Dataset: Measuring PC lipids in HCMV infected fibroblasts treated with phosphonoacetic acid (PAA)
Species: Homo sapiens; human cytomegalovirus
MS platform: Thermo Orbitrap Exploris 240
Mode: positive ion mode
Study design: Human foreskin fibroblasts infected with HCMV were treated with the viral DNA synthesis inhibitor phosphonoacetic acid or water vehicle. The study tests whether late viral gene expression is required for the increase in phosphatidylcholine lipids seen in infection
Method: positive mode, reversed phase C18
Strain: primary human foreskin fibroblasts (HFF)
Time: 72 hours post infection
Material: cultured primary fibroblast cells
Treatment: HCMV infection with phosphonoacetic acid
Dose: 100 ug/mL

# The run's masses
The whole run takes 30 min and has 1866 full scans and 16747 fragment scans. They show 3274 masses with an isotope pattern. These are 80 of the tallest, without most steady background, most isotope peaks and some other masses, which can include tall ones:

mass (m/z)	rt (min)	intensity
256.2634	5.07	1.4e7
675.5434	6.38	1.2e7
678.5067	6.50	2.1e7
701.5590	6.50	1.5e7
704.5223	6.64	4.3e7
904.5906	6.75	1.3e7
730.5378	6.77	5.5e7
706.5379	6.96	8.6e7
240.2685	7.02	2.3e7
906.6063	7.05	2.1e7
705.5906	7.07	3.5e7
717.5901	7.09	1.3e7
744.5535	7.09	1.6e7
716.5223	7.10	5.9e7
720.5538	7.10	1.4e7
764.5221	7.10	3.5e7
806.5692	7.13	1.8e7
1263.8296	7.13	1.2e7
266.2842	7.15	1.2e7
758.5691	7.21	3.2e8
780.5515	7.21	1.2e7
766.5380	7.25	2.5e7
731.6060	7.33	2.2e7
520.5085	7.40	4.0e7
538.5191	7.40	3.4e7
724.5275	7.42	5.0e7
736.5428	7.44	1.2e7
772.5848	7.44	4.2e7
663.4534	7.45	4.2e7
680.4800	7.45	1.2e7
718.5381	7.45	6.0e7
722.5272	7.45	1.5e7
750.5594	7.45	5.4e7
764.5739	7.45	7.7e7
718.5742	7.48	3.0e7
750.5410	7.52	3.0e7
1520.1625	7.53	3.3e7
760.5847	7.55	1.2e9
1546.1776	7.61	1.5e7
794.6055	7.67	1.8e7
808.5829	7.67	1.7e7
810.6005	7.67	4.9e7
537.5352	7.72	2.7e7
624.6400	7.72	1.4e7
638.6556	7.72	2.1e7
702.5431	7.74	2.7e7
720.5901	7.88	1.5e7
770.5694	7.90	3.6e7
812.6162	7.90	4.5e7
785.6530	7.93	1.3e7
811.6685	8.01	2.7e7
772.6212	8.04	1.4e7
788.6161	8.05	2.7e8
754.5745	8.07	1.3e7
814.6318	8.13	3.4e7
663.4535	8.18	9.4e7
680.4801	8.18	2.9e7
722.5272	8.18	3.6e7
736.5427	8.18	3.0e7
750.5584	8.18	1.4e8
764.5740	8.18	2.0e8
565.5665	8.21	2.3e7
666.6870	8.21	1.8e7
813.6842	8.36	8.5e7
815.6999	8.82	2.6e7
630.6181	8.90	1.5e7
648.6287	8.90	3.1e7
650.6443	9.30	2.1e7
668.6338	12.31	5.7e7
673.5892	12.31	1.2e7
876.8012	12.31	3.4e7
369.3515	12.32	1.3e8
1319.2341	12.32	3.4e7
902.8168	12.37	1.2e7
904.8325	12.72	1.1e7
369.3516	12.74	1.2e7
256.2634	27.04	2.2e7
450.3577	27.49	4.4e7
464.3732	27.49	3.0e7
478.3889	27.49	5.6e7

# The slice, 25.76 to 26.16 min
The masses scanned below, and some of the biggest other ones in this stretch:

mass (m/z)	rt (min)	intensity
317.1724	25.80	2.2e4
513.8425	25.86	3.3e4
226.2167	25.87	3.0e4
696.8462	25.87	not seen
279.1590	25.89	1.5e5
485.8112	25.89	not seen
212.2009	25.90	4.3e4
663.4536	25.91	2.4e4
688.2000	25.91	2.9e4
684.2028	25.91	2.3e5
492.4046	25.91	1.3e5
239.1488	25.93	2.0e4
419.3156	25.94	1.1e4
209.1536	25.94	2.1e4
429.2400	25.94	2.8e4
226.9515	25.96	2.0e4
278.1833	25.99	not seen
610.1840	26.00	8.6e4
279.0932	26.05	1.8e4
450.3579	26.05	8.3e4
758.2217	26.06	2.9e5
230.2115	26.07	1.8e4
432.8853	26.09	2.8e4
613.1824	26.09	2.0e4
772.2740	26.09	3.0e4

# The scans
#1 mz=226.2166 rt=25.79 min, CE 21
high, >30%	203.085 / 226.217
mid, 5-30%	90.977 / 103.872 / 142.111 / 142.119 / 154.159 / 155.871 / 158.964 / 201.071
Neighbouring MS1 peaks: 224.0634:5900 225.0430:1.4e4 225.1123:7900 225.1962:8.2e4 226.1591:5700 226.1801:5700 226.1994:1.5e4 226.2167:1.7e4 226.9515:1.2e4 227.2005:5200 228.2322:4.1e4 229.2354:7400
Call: Tentative composition C14H28NO+. This scan alone may not settle the call. The spectrum may be mixed.

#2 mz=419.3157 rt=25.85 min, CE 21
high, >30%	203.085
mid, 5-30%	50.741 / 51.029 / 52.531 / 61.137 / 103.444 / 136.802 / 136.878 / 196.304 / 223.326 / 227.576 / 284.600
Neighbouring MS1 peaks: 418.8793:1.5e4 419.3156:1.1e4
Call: Tentative composition C26H43O4+. Some main peaks are unassigned, so the spectrum may be mixed. The spectrum may be mixed.

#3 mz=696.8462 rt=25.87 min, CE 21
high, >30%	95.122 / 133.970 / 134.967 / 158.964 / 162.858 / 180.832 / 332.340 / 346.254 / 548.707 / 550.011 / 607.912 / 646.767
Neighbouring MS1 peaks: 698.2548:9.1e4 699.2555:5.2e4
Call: Likely inorganic or metal-containing ion.

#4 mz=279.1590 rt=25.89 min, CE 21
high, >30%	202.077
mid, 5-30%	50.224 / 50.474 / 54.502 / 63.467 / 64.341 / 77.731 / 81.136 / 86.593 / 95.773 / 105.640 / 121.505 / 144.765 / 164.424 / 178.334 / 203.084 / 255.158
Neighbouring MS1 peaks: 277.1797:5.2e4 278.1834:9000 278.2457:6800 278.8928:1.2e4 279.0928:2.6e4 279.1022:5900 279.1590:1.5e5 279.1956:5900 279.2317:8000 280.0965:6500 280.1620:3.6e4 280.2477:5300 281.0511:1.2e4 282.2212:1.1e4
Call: Tentative composition C16H23O4+. Some main peaks are unassigned, so the spectrum may be mixed.

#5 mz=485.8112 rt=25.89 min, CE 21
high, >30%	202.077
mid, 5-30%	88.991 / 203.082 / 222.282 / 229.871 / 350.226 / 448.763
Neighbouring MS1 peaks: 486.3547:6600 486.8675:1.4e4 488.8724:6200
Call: Likely inorganic or metal-containing ion. This scan alone may not settle the call.

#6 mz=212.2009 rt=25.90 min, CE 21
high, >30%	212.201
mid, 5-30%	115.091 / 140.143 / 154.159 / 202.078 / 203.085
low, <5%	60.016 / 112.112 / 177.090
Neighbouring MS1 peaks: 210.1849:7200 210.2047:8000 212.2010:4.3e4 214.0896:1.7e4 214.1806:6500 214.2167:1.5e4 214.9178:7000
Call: Peaks explained: 154.159 C10H20N+, 140.143 C9H18N+. Tentative composition C13H26NO+.

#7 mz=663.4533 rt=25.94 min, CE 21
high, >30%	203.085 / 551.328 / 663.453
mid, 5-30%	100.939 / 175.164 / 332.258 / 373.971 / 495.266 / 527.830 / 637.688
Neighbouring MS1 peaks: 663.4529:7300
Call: [M+H]+ of C42H63O4P; a weak lead is Tris(2,4-di-tert-butylphenyl)phosphate, CC(C)(C)c1ccc(OP(=O)(Oc2ccc(C(C)(C)C)cc2C(C)(C)C)Oc2ccc(C(C)(C)C)cc2C(C)(C)C)c(C(C)(C)C)c1 or something close to it. This scan alone may not settle the call.
Chance of each structure for C42H63O4P [M+H]+: 27% Tris(2,4-di-tert-butylphenyl)phosphate, CC(C)(C)c1ccc(OP(=O)(Oc2ccc(C(C)(C)C)cc2C(C)(C)C)Oc2ccc(C(C)(C)C)cc2C(C)(C)C)c(C(C)(C)C)c1 | 73% something else

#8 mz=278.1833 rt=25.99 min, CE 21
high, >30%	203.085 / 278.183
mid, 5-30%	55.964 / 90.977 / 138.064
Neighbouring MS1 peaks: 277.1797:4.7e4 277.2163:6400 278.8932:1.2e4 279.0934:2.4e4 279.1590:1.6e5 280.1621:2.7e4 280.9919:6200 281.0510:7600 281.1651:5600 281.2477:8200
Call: Tentative composition C17H25O3+. The selected precursor is its M+1 isotope peak.

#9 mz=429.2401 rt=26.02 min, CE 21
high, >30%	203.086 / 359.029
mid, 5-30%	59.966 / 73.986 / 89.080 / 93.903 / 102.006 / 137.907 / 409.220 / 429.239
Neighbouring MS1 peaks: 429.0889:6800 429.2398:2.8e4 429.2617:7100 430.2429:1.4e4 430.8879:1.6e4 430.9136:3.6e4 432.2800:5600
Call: Likely siloxane background ion. This scan alone may not settle the call.

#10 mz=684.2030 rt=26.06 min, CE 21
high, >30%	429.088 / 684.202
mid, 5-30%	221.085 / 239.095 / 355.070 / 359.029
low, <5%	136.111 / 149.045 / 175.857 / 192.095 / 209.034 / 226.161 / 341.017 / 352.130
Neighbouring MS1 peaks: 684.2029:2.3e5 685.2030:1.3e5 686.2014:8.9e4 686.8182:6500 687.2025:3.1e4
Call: Likely siloxane background ion.

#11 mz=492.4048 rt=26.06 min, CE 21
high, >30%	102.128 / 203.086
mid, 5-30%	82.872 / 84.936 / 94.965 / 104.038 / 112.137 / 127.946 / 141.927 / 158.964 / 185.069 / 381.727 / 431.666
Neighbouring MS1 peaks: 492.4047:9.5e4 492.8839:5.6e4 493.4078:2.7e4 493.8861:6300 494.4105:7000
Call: Tentative composition C30H54NO4+. This scan alone may not settle the call.

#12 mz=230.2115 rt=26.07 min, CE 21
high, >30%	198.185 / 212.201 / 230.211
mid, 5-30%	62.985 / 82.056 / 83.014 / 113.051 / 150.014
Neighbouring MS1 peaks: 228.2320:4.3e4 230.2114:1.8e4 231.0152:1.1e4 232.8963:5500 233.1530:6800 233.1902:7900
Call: Losses from the precursor: H2O to 212.201, CH4O to 198.185. Peaks explained: 212.201 C13H26NO+, 198.185 C12H24NO+. Tentative composition C13H28NO2+.

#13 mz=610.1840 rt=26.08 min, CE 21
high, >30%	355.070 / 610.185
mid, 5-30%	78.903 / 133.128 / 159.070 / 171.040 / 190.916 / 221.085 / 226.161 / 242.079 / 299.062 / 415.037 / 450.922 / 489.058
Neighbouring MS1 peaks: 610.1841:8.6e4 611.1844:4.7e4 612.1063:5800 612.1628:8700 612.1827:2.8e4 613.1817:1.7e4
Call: Likely siloxane background ion. This scan alone may not settle the call.

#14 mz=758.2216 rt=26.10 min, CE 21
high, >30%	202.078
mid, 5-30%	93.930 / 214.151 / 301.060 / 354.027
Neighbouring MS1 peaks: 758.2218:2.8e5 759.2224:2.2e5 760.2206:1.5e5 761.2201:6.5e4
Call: Likely siloxane background ion. This scan alone may not settle the call.

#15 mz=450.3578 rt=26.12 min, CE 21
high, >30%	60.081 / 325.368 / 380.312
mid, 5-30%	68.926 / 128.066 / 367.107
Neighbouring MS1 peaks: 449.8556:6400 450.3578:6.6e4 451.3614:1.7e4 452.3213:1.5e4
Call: Tentative composition C27H48NO4+. This scan alone may not settle the call.

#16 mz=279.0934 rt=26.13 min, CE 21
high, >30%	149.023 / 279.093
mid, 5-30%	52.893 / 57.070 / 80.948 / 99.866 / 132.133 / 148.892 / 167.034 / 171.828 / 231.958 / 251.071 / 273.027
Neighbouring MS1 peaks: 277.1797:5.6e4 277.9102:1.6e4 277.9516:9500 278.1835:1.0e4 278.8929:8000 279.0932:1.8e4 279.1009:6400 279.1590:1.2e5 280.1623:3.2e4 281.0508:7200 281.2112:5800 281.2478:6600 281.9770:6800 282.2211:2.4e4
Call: Tentative composition C18H16OP+. The call may need more than this one scan. Some main peaks are unassigned, so the spectrum may be mixed. The spectrum may be mixed.

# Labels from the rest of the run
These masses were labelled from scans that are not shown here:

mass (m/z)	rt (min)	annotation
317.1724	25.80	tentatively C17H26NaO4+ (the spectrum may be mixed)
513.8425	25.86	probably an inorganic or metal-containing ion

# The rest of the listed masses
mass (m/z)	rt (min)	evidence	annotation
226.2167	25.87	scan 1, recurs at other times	tentatively C14H28NO+ (the spectrum may be mixed) (perhaps background, or a peak's tail)
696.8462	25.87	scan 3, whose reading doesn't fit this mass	unlabelled
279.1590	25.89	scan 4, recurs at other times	tentatively C16H23O4+ (the spectrum may be mixed) (perhaps background, or a peak's tail)
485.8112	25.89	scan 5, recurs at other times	probably an inorganic or metal-containing ion (not in the survey scan, so doubtful) (perhaps background, or a peak's tail)
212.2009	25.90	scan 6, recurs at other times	tentatively C13H26NO+ (perhaps background, or a peak's tail)
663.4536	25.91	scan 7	tentatively Tris(2,4-di-tert-butylphenyl)phosphate or an isomer, C42H63O4P [M+H]+, usually a lab contaminant
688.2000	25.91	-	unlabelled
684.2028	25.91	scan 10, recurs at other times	probably a siloxane background ion (perhaps background, or a peak's tail)
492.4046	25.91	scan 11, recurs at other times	tentatively C30H54NO4+ (perhaps background, or a peak's tail)
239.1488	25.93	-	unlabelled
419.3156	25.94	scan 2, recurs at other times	tentatively C26H43O4+ (the spectrum may be mixed) (perhaps background, or a peak's tail)
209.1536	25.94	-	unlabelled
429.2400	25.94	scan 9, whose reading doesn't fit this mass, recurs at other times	unlabelled (perhaps background, or a peak's tail)
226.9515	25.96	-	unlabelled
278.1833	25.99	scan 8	perhaps an isotope peak of C17H25O3+ (not in the survey scan, so doubtful)
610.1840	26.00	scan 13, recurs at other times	probably a siloxane background ion (perhaps background, or a peak's tail)
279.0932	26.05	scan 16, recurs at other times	tentatively C18H16OP+ (the spectrum may be mixed) (perhaps background, or a peak's tail)
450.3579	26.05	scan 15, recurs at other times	tentatively C27H48NO4+ (perhaps background, or a peak's tail)
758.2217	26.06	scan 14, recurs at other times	probably a siloxane background ion (perhaps background, or a peak's tail)
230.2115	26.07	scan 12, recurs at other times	tentatively C13H28NO2+ (perhaps background, or a peak's tail)
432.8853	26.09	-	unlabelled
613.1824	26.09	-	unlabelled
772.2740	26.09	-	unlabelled